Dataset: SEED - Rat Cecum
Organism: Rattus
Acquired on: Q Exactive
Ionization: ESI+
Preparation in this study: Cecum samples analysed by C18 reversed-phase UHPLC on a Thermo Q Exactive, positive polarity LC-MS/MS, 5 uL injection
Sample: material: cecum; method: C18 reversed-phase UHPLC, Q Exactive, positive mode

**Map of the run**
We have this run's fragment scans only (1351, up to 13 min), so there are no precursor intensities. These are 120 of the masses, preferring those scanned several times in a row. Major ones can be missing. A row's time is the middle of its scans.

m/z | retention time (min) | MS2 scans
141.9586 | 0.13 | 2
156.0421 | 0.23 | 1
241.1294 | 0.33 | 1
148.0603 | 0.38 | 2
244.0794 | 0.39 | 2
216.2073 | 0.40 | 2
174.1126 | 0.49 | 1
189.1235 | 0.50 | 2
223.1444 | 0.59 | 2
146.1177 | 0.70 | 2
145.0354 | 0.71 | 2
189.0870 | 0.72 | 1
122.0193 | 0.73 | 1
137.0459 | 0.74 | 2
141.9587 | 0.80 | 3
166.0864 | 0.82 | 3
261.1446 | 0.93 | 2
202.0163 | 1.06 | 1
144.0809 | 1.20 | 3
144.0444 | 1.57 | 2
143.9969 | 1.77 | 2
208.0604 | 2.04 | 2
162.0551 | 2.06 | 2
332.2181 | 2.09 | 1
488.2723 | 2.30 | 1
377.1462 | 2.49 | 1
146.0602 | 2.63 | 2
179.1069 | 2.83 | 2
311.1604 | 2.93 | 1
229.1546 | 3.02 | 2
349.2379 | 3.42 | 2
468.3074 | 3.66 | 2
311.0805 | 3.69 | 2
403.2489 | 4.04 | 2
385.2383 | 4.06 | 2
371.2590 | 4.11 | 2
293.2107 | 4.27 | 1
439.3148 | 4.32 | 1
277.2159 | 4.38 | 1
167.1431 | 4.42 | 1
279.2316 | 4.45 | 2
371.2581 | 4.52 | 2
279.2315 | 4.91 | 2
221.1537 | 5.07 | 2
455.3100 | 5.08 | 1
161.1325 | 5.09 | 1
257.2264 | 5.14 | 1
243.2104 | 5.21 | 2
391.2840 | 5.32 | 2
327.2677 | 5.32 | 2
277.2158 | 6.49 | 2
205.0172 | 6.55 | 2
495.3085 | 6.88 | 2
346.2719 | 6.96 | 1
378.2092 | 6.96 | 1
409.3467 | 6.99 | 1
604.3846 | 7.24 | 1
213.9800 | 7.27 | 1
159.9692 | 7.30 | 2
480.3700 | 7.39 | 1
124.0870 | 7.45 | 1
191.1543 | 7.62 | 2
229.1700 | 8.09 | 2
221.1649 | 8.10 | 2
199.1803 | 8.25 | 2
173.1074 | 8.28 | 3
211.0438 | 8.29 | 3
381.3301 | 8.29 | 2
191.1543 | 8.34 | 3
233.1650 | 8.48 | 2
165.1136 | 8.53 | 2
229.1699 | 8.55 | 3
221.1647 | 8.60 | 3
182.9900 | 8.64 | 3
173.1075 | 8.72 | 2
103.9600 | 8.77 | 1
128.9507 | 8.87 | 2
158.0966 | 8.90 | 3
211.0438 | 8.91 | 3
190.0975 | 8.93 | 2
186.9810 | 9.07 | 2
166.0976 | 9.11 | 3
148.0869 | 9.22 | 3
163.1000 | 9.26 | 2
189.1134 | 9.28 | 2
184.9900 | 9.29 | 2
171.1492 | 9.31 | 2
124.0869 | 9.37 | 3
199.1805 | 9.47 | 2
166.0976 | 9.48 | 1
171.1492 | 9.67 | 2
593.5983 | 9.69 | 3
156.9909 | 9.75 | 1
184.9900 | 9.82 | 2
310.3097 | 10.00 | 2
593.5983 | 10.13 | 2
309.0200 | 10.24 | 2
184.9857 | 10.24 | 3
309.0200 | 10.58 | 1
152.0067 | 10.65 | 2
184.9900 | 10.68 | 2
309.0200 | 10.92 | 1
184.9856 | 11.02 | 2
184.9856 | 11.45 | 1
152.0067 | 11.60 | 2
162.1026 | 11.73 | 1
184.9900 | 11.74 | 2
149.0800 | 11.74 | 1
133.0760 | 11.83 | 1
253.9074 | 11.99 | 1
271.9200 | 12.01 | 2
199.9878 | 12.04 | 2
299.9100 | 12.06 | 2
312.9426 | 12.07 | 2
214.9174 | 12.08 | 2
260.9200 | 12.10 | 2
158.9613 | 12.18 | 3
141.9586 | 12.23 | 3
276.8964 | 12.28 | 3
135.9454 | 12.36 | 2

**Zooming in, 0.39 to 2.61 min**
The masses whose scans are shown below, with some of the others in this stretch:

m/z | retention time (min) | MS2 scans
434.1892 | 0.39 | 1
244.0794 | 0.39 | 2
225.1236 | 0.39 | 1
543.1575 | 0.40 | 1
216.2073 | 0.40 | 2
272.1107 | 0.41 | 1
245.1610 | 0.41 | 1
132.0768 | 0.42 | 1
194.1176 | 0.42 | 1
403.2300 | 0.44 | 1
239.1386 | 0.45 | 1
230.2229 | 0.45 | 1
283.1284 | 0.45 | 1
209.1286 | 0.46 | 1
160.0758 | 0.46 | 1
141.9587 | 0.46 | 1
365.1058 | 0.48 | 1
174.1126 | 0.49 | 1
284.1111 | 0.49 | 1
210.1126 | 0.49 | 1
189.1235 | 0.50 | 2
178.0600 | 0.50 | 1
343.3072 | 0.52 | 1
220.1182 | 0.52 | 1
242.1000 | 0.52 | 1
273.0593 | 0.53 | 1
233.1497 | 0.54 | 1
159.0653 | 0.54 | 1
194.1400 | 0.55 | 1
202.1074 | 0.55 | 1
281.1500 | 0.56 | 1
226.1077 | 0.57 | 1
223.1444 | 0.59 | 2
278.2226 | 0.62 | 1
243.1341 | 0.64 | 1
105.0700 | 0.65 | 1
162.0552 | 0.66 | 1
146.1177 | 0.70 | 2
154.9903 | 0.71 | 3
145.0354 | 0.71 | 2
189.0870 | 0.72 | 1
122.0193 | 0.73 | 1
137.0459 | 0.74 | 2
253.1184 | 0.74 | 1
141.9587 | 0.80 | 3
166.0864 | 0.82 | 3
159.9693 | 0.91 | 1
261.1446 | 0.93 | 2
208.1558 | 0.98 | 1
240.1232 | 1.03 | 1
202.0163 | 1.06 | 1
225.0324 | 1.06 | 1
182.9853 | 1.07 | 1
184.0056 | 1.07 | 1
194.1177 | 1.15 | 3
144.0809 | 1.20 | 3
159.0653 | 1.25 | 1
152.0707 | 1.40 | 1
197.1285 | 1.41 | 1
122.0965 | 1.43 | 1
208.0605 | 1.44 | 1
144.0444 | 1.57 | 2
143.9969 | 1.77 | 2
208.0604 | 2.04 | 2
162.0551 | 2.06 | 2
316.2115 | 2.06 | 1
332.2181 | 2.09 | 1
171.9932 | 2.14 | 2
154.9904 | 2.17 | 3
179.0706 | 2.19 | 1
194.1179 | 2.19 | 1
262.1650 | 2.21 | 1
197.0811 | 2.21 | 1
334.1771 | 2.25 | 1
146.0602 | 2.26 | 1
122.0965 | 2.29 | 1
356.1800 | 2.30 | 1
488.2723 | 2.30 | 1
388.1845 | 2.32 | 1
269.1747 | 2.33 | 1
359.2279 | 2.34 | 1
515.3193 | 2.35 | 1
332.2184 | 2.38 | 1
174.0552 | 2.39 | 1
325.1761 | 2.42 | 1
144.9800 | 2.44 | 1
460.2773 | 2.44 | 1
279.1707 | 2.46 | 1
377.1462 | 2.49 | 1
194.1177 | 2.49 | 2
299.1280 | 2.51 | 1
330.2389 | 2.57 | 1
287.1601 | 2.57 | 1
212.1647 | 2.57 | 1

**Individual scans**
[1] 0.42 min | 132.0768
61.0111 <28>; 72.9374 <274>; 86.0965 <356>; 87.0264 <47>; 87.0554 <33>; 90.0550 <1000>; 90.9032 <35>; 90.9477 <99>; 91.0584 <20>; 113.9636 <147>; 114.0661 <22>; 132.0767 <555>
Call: [M+H]+ of C4H9N3O2, probably Creatine, CN(CC(=O)O)C(=N)N. Likely class: Carboxylic acids and derivatives.
Structure candidates for C4H9N3O2 [M+H]+, most likely first:
Creatine, CN(CC(=O)O)C(=N)N (0.87)
something else (0.13)
Assigned peaks:
132.0767 = precursor
90.0550 = C3H8NO2+ (loss of CH2N2)

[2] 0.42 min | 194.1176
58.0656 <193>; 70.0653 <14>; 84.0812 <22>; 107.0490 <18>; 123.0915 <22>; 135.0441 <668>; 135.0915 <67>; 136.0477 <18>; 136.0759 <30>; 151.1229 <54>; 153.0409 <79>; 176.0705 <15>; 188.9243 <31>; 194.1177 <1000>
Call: [M]+ of C11H16NO2; best candidate, uncertain: (4-carboxyphenyl)methyl-trimethylazanium, C[N+](C)(C)Cc1ccc(C(=O)O)cc1.
Structure candidates for C11H16NO2 [M]+, most likely first:
(4-carboxyphenyl)methyl-trimethylazanium, C[N+](C)(C)Cc1ccc(C(=O)O)cc1 (0.55)
(3-carboxyphenyl)methyl-trimethylazanium, C[N+](C)(C)Cc1cccc(C(=O)O)c1 (0.06)
something else (0.39)
Assigned peaks:
194.1177 = precursor
136.0759 = C8H10NO+ (loss of C3H6O)
135.0441 = C8H7O2+ (loss of C3H9N)
58.0656 = C3H8N+

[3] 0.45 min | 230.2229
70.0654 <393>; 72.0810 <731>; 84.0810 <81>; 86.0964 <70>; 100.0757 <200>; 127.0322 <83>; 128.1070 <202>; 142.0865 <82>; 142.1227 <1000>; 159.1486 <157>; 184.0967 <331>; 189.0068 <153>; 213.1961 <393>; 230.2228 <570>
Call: Likely formula C12H27N3O ([M+H]+, ion C12H28N3O+). Likely class: Carboximidic acids and derivatives.
Structure candidates for C12H27N3O [M+H]+, most likely first:
CCCCC(=O)NCCCNCCCCN (in silico) (0.11)
CC(C)CC(=O)NCCCNCCCCN (in silico) (0.05)
something else (0.84)
Assigned peaks:
230.2228 = precursor
213.1961 = C12H25N2O+ (loss of NH3)
159.1486 = C8H19N2O+ (loss of C4H9N)
142.1227 = C8H16NO+ (loss of C4H12N2)
128.1070 = C7H14NO+
100.0757 = C5H10NO+
86.0964 = C5H12N+
84.0810 = C5H10N+
72.0810 = C4H10N+
70.0654 = C4H8N+

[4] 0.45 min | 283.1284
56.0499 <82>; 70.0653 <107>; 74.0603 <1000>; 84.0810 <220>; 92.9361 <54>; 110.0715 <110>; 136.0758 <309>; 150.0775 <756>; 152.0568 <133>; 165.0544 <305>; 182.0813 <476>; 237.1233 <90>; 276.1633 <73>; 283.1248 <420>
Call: [M+H]+ of C13H18N2O5; probably Thr-Tyr, CC(O)C(N)C(=O)NC(Cc1ccc(O)cc1)C(=O)O or a near isomer. Likely class: Carboxylic acids and derivatives.
Assigned peaks:
237.1233 = C12H17N2O3+ (loss of CH2O2)
182.0813 = C9H12NO3+
165.0544 = C9H9O3+
136.0758 = C8H10NO+
84.0810 = C5H10N+
74.0603 = C3H8NO+
70.0653 = C4H8N+
56.0499 = C3H6N+

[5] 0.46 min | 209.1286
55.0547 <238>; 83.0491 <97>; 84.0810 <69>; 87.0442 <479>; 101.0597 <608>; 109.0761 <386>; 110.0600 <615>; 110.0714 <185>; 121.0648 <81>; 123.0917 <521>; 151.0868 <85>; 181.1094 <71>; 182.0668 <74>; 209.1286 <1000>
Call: Ion formula probably C11H17N2O2+.
Assigned peaks:
209.1286 = precursor
181.1094 = C10H15NO2+•
151.0868 = C8H11N2O+ (loss of C3H6O)
123.0917 = C7H11N2+ (loss of C4H6O2)
121.0648 = C8H9O+ (loss of C3H8N2O)
110.0600 = C6H8NO+ (loss of C5H9NO)
109.0761 = C6H9N2+
101.0597 = C5H9O2+
87.0442 = C4H7O2+
84.0810 = C5H10N+
83.0491 = C5H7O+
55.0547 = C4H7+

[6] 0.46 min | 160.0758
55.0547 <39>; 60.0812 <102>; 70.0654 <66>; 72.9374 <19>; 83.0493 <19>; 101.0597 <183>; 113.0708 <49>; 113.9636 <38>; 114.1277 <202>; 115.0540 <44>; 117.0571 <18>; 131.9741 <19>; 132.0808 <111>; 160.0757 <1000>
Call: Likely formula C10H9NO ([M+H]+, ion C10H10NO+).

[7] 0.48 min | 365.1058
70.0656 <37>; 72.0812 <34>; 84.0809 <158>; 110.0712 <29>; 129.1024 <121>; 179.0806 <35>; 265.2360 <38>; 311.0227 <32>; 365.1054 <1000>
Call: Small ions: 129.1024 C6H13N2O+, 110.0712 C5H8N3+, 84.0809 C5H10N+, 72.0812 C4H10N+, 70.0656 C4H8N+. Often a marker: 110.0712 (histidine immonium), 84.0809 (lysine or pipecolate immonium), 70.0656 (proline immonium); isomers are possible. No confident formula. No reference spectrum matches.

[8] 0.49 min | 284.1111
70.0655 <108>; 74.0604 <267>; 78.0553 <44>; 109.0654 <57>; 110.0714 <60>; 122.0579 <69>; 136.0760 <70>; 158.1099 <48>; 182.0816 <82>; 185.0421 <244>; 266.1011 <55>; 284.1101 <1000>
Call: Ion formula probably C11H19NNaO6+. A better scan would help confirm this.
Assigned peaks:
284.1101 = precursor
185.0421 = C6H10NaO5+ (loss of C5H9NO)
182.0816 = C9H12NO3+
136.0760 = C8H10NO+
122.0579 = C5H9NNaO+
109.0654 = C7H9O+
78.0553 = C2H8NO2+
74.0604 = C3H8NO+
70.0655 = C4H8N+

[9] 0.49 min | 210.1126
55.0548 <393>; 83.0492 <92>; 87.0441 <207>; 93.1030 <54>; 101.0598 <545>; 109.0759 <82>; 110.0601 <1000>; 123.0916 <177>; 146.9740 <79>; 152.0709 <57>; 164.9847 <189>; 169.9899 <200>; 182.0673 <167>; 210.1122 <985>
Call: Likely formula C11H15NO3 ([M+H]+, ion C11H16NO3+).
Assigned peaks:
210.1122 = precursor
152.0709 = C8H10NO2+ (loss of C3H6O)
110.0601 = C6H8NO+
101.0598 = C5H9O2+
87.0441 = C4H7O2+
83.0492 = C5H7O+
55.0548 = C4H7+

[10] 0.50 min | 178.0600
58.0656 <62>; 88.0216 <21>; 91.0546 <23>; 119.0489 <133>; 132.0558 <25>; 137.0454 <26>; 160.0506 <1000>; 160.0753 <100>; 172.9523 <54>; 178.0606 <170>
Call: Mass differences fit H2O to 160.0506. Small ions: 58.0656 C3H8N+. No confident formula. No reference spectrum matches.

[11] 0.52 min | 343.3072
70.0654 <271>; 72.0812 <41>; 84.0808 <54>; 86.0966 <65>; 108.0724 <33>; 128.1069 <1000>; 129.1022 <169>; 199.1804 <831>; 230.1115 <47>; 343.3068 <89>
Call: Tentative formulas, best first: C18H39N4O2+ 0.57. The first would be C18H38N4O2 as [M+H]+. Under C18H39N4O2+: fragments: 199.1804 C11H23N2O+, 129.1022 C6H13N2O+, 128.1069 C7H14NO+, 86.0966 C5H12N+, 84.0808 C5H10N+, 72.0812 C4H10N+, 70.0654 C4H8N+. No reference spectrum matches.

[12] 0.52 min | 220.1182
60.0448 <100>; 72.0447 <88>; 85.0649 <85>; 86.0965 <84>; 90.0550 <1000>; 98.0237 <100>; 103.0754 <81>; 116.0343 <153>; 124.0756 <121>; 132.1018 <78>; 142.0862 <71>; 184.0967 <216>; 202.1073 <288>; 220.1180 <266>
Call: [M+H]+ of pantothenic acid (C9H17NO5); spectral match. CC(C)(CO)C(O)C(=O)NCCC(=O)O. Belongs to Organic oxygen compounds / Organooxygen compounds.
Assigned peaks:
220.1180 = precursor
202.1073 = C9H16NO4+ (loss of H2O)
184.0967 = C9H14NO3+ (loss of 2 H2O)
142.0862 = C7H12NO2+ (loss of C2H6O3)
124.0756 = C7H10NO+
116.0343 = C4H6NO3+
103.0754 = C5H11O2+
98.0237 = C4H4NO2+
90.0550 = C3H8NO2+
86.0965 = C5H12N+
85.0649 = C5H9O+
72.0447 = C3H6NO+

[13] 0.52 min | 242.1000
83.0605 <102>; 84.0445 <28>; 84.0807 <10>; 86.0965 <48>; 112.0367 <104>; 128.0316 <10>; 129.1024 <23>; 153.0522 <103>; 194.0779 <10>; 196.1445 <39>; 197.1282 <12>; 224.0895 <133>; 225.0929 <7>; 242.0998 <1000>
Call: Elutes with scan 12, and together they fit one molecule, C9H17NO5, as [M+H]+ there and [M+Na]+ here. [M+Na]+ of C9H17NO5, probably pantothenic acid, CC(C)(CO)C(O)C(=O)NCCC(=O)O. Likely class: Organooxygen compounds.
Structure candidates for C9H17NO5 [M+Na]+, most likely first:
pantothenic acid, CC(C)(CO)C(O)C(=O)NCCC(=O)O (0.88)
something else (0.12)
Assigned peaks:
242.0998 = precursor
224.0895 = C9H15NNaO4+ (loss of H2O)
194.0779 = C8H13NNaO3+ (loss of CH4O2)
153.0522 = C6H10NaO3+ (loss of C3H7NO2)
128.0316 = C3H7NNaO3+
112.0367 = C3H7NNaO2+
86.0965 = C5H12N+
84.0807 = C5H10N+
84.0445 = C4H6NO+

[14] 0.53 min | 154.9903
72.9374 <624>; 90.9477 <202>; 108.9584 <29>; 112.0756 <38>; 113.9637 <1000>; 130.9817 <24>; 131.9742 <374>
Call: Likely inorganic or metal-containing ion.

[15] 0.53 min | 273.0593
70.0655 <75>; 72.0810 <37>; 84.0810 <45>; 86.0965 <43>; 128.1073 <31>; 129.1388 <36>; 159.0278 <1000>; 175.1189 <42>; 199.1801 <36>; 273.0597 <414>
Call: Likely formula C10H10N4O4 ([M+Na]+, ion C10H10N4NaO4+).
Structure candidates for C10H10N4O4 [M+Na]+, most likely first:
O=c1[nH]cnc2c1ncn2C1OC(CO)C2OC21 (0.09)
O=c1[nH]cnc2c1ncn2C1OC(CO)=CC1O (0.03)
something else (0.88)
Assigned peaks:
273.0597 = precursor
159.0278 = C5H4N4NaO+
70.0655 = C4H8N+

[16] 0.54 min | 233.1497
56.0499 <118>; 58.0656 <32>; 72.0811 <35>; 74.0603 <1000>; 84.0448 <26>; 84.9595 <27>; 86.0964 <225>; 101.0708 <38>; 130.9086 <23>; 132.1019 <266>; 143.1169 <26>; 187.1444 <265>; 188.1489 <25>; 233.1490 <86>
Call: Likely formula C10H20N2O4 ([M+H]+, ion C10H21N2O4+). Likely class: Carboxylic acids and derivatives.
Assigned peaks:
233.1490 = precursor
187.1444 = C9H19N2O2+ (loss of CH2O2)
132.1019 = C6H14NO2+
86.0964 = C5H12N+
74.0603 = C3H8NO+
56.0499 = C3H6N+

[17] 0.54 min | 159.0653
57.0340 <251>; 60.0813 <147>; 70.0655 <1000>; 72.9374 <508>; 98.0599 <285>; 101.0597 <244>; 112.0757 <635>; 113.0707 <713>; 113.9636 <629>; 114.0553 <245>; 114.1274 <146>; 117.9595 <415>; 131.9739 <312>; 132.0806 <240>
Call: Small ions: 114.0553 C5H8NO2+, 113.0707 C5H9N2O+, 101.0597 C5H9O2+, 98.0599 C5H8NO+, 57.0340 C3H5O+. No confident formula. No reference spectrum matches.

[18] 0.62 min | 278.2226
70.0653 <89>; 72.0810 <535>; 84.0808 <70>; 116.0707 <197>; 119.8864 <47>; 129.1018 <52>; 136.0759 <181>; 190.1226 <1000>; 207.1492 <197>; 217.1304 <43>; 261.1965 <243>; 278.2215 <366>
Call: Likely formula C16H27N3O ([M+H]+, ion C16H28N3O+).
Structure candidates for C16H27N3O [M+H]+, most likely first:
NCCCCNCCCNC(=O)CCc1ccccc1 (in silico) (0.14)
CCc1ccc(C(=O)NCCCNCCCCN)cc1 (in silico) (0.05)
NCCCNCCCCNC(=O)CCc1ccccc1 (in silico) (0.03)
something else (0.78)
Assigned peaks:
278.2215 = precursor
261.1965 = C16H25N2O+ (loss of NH3)
207.1492 = C12H19N2O+ (loss of C4H9N)
190.1226 = C12H16NO+ (loss of C4H12N2)
136.0759 = C8H10NO+
129.1018 = C6H13N2O+
84.0808 = C5H10N+
72.0810 = C4H10N+
70.0653 = C4H8N+

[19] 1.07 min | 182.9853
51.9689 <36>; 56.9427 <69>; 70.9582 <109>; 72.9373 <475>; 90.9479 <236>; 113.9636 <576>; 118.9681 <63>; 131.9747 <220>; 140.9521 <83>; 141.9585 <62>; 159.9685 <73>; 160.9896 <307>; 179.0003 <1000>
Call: Likely inorganic or metal-containing ion.

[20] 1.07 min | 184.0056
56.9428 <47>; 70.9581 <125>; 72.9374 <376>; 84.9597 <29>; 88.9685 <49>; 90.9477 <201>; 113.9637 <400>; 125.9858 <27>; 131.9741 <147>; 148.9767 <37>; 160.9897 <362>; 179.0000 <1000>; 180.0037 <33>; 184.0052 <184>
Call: Likely inorganic or metal-containing ion.

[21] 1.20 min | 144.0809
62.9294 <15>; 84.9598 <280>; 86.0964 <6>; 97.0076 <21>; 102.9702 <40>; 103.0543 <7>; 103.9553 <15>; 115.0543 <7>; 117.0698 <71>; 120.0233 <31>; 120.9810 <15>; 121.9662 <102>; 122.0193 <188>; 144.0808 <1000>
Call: Likely inorganic or metal-containing ion. A better scan would help confirm this.

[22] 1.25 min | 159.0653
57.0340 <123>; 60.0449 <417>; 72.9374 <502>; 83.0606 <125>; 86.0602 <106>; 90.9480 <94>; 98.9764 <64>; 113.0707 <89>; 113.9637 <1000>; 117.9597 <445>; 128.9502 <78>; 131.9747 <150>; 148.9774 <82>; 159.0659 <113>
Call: Ion formula probably C7H11O4+. A better scan would help confirm this. Some main peaks are unassigned, so the spectrum may be mixed.

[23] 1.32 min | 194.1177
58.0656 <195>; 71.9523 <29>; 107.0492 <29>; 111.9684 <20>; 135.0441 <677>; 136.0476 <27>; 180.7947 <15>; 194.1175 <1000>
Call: [M]+ of C11H16NO2; best candidate, uncertain: (4-carboxyphenyl)methyl-trimethylazanium, C[N+](C)(C)Cc1ccc(C(=O)O)cc1.
Structure candidates for C11H16NO2 [M]+, most likely first:
(4-carboxyphenyl)methyl-trimethylazanium, C[N+](C)(C)Cc1ccc(C(=O)O)cc1 (0.58)
(3-carboxyphenyl)methyl-trimethylazanium, C[N+](C)(C)Cc1cccc(C(=O)O)c1 (0.06)
something else (0.36)
Assigned peaks:
194.1175 = precursor
135.0441 = C8H7O2+ (loss of C3H9N)
107.0492 = C7H7O+ (loss of C4H9NO)
58.0656 = C3H8N+

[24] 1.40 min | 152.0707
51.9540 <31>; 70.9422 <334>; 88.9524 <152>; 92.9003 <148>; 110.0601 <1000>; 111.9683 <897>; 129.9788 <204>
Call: [M+H]+ of C8H9NO2, probably Acetaminophen, CC(=O)Nc1ccc(O)cc1. Some main peaks are unassigned, so the spectrum may be mixed.

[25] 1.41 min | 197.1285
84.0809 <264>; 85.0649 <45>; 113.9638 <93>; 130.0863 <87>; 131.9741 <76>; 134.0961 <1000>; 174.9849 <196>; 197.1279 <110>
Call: [M+H]+ of C10H16N2O2, probably alpha-Amino-1H-pyrrole-1-hexanoic acid, NC(CCCCn1cccc1)C(=O)O. Likely class: Carboxylic acids and derivatives.
Structure candidates for C10H16N2O2 [M+H]+, most likely first:
alpha-Amino-1H-pyrrole-1-hexanoic acid, NC(CCCCn1cccc1)C(=O)O (0.71)
something else (0.29)
Assigned peaks:
197.1279 = precursor
134.0961 = C9H12N+ (loss of CH5NO2)
130.0863 = C6H12NO2+ (loss of C4H5N)
85.0649 = C5H9O+
84.0809 = C5H10N+

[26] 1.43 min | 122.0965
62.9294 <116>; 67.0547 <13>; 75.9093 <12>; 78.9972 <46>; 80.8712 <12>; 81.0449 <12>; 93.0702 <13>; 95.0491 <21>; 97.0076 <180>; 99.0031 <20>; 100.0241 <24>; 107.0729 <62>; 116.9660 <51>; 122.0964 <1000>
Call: Ion formula probably C8H12N+.

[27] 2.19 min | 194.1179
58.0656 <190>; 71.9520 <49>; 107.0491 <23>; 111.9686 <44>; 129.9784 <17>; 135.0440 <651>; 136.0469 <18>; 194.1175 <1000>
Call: [M]+ of C11H16NO2; best candidate, uncertain: (4-carboxyphenyl)methyl-trimethylazanium, C[N+](C)(C)Cc1ccc(C(=O)O)cc1.
Structure candidates for C11H16NO2 [M]+, most likely first:
(4-carboxyphenyl)methyl-trimethylazanium, C[N+](C)(C)Cc1ccc(C(=O)O)cc1 (0.58)
(3-carboxyphenyl)methyl-trimethylazanium, C[N+](C)(C)Cc1cccc(C(=O)O)c1 (0.06)
something else (0.36)
Assigned peaks:
194.1175 = precursor
135.0440 = C8H7O2+ (loss of C3H9N)
58.0656 = C3H8N+

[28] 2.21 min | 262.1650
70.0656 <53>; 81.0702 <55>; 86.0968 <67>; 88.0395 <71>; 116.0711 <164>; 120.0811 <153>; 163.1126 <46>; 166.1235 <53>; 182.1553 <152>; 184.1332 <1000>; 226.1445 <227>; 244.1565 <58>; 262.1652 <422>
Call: Likely formula C12H23NO5 ([M+H]+, ion C12H24NO5+).
Assigned peaks:
262.1652 = precursor
226.1445 = C12H20NO3+ (loss of 2 H2O)
184.1332 = C10H18NO2+ (loss of C2H6O3)
166.1235 = C10H16NO+
163.1126 = C11H15O+
120.0811 = C8H10N+
116.0711 = C5H10NO2+
88.0395 = C3H6NO2+
86.0968 = C5H12N+
81.0702 = C6H9+
70.0656 = C4H8N+

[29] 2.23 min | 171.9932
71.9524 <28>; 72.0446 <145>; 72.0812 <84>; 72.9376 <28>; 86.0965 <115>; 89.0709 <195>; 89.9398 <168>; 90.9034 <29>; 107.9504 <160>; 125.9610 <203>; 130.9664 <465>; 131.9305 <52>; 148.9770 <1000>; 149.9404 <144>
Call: Likely inorganic or metal-containing ion.

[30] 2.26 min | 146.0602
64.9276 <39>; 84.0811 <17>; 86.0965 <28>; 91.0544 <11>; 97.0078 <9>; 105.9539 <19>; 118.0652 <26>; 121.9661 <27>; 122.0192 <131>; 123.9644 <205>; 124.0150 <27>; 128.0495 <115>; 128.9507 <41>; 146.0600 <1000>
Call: Ion formula C9H8NO+; adduct and structure open.

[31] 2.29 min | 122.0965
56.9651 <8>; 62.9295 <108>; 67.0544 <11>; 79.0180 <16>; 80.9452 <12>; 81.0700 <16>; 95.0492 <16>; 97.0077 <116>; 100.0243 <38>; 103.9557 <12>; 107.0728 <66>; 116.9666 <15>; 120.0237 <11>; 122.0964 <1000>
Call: Likely formula C8H11N ([M+H]+, ion C8H12N+).

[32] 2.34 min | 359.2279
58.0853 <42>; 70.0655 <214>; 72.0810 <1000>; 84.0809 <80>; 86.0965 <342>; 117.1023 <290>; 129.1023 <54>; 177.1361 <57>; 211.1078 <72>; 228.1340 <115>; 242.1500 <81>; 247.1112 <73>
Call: [M+H]+ of C16H30N4O5; a weak lead is Val-Gln-Ile, CCC(C)C(NC(=O)C(CCC(N)=O)NC(=O)C(N)C(C)C)C(=O)O or something close to it.
Structure candidates for C16H30N4O5 [M+H]+, most likely first:
Val-Gln-Ile, CCC(C)C(NC(=O)C(CCC(N)=O)NC(=O)C(N)C(C)C)C(=O)O (0.15)
Val-Gln-Leu, CC(C)CC(NC(=O)C(CCC(N)=O)NC(=O)C(N)C(C)C)C(=O)O (0.13)
something else (0.72)
Assigned peaks:
242.1500 = C11H20N3O3+
228.1340 = C10H18N3O3+
211.1078 = C10H15N2O3+
129.1023 = C6H13N2O+
117.1023 = C5H13N2O+
86.0965 = C5H12N+
84.0809 = C5H10N+
72.0810 = C4H10N+
70.0655 = C4H8N+

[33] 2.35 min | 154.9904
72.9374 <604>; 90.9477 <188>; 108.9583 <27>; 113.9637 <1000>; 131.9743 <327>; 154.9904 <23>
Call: Likely inorganic or metal-containing ion.

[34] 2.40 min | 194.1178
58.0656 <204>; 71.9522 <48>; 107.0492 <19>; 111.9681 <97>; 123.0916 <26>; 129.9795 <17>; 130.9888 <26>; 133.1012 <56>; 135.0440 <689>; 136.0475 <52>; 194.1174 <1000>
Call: [M]+ of C11H16NO2; best candidate, uncertain: (4-carboxyphenyl)methyl-trimethylazanium, C[N+](C)(C)Cc1ccc(C(=O)O)cc1.
Structure candidates for C11H16NO2 [M]+, most likely first:
(4-carboxyphenyl)methyl-trimethylazanium, C[N+](C)(C)Cc1ccc(C(=O)O)cc1 (0.57)
(3-carboxyphenyl)methyl-trimethylazanium, C[N+](C)(C)Cc1cccc(C(=O)O)c1 (0.06)
something else (0.37)
Assigned peaks:
194.1174 = precursor
135.0440 = C8H7O2+ (loss of C3H9N)
133.1012 = C10H13+ (loss of CH3NO2)
58.0656 = C3H8N+

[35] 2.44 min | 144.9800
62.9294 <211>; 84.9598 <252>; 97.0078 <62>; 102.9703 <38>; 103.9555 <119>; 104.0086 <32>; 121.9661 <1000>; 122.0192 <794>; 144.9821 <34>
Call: Likely inorganic or metal-containing ion.

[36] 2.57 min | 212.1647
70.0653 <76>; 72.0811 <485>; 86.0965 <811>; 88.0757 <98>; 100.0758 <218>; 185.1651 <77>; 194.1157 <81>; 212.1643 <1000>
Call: Ion formula C12H22NO2+; adduct and structure open. Another ion of the same compound would help confirm this.
Assigned peaks:
212.1643 = precursor
100.0758 = C5H10NO+
88.0757 = C4H10NO+
86.0965 = C5H12N+
72.0811 = C4H10N+
70.0653 = C4H8N+

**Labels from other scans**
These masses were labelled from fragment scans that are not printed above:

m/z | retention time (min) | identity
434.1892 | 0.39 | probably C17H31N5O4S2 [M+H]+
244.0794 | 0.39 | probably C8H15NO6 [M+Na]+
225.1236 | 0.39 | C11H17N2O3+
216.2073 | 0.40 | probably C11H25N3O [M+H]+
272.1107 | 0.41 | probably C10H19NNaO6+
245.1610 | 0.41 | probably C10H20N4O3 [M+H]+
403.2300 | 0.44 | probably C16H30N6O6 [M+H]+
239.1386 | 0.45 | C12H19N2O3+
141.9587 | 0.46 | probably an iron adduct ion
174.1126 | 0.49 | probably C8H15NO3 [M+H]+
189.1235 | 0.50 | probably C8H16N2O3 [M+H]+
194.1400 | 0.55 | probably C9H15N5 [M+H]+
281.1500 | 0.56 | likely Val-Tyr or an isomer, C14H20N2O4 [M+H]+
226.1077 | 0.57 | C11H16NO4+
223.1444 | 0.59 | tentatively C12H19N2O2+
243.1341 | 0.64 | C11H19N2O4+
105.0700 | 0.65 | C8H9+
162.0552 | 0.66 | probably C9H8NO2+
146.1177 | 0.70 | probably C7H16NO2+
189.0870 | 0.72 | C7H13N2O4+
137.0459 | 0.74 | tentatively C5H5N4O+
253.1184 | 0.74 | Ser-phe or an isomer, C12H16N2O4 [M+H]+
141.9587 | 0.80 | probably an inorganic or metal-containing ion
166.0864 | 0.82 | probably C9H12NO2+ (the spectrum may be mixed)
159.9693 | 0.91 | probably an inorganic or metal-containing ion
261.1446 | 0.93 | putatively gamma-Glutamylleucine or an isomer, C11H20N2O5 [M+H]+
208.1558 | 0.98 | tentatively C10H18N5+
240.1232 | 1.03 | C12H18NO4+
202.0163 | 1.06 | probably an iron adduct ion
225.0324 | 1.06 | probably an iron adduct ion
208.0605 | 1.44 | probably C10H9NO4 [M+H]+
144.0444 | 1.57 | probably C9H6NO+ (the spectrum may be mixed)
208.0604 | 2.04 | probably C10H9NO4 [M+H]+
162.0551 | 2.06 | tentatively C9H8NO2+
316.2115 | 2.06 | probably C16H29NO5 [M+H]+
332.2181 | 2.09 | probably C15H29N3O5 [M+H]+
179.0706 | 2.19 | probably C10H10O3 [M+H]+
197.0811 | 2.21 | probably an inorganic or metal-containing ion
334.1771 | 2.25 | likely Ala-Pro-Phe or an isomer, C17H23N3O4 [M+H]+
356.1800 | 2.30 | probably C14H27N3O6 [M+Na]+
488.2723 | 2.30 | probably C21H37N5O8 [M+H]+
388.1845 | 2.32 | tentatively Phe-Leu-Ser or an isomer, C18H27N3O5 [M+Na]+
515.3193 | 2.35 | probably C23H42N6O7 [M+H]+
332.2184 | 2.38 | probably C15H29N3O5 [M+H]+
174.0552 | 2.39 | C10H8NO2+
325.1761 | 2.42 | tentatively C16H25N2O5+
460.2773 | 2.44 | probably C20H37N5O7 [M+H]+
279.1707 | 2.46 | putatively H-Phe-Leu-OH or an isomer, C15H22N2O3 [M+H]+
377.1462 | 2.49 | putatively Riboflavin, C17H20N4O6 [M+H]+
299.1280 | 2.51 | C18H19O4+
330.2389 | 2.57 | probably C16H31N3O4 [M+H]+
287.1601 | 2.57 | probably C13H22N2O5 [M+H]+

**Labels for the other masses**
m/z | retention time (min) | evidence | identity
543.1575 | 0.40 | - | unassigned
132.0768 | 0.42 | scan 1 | likely Creatine, C4H9N3O2 [M+H]+
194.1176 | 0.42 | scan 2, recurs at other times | tentatively (4-carboxyphenyl)methyl-trimethylazanium, C11H16NO2 [M]+, usually a lab contaminant (perhaps background, or a peak's tail)
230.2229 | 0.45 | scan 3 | probably C12H27N3O [M+H]+
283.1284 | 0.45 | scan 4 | likely Thr-Tyr or an isomer, C13H18N2O5 [M+H]+
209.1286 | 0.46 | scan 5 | tentatively C11H17N2O2+
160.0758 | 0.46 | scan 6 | probably C10H9NO [M+H]+
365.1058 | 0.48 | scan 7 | unassigned
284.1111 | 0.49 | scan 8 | tentatively C11H19NNaO6+
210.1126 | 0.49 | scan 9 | probably C11H15NO3 [M+H]+
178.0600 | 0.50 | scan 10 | unassigned
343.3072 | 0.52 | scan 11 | unassigned
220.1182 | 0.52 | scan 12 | putatively pantothenic acid, C9H17NO5 [M+H]+
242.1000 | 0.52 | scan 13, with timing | probably [M+Na]+ of the molecule that gives 220.1182 (putatively pantothenic acid)
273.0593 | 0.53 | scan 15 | probably C10H10N4O4 [M+Na]+
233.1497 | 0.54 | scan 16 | probably C10H20N2O4 [M+H]+
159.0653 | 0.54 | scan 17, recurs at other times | unassigned (perhaps background, or a peak's tail)
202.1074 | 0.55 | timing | probably [M+H-H2O]+ of the molecule that gives 220.1182 (putatively pantothenic acid)
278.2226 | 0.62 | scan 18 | probably C16H27N3O [M+H]+
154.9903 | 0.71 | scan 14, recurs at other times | probably an inorganic or metal-containing ion (perhaps background, or a peak's tail)
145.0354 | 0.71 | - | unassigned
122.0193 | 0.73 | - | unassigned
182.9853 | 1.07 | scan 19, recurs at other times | probably an inorganic or metal-containing ion (perhaps background, or a peak's tail)
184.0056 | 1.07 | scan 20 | probably an inorganic or metal-containing ion
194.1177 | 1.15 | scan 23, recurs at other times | tentatively (4-carboxyphenyl)methyl-trimethylazanium, C11H16NO2 [M]+, usually a lab contaminant (perhaps background, or a peak's tail)
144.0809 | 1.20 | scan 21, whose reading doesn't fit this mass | unassigned
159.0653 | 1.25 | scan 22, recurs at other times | tentatively C7H11O4+ (the spectrum may be mixed) (perhaps background, or a peak's tail)
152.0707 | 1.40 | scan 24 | likely Acetaminophen, C8H9NO2 [M+H]+ (the spectrum may be mixed)
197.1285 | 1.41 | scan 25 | likely alpha-Amino-1H-pyrrole-1-hexanoic acid, C10H16N2O2 [M+H]+
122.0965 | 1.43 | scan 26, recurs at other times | tentatively C8H12N+ (perhaps background, or a peak's tail)
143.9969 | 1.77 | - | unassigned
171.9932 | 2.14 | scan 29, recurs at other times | probably an inorganic or metal-containing ion (perhaps background, or a peak's tail)
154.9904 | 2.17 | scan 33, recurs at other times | probably an inorganic or metal-containing ion (perhaps background, or a peak's tail)
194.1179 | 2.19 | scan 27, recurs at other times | tentatively (4-carboxyphenyl)methyl-trimethylazanium, C11H16NO2 [M]+, usually a lab contaminant (perhaps background, or a peak's tail)
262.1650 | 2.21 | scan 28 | probably C12H23NO5 [M+H]+
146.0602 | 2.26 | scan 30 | probably C9H8NO+
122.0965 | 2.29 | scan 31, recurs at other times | probably C8H11N [M+H]+ (perhaps background, or a peak's tail)
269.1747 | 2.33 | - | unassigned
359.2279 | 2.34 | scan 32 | tentatively Val-Gln-Ile or an isomer, C16H30N4O5 [M+H]+
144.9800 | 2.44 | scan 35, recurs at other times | probably an inorganic or metal-containing ion (perhaps background, or a peak's tail)
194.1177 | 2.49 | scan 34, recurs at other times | tentatively (4-carboxyphenyl)methyl-trimethylazanium, C11H16NO2 [M]+, usually a lab contaminant (perhaps background, or a peak's tail)
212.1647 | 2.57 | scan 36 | probably C12H22NO2+

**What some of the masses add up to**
- At 0.52 min, 3 masses probably come from one molecule, putatively pantothenic acid (C9H17NO5): 220.1182 [M+H]+, 242.1000 [M+Na]+ and 202.1074 [M+H-H2O]+.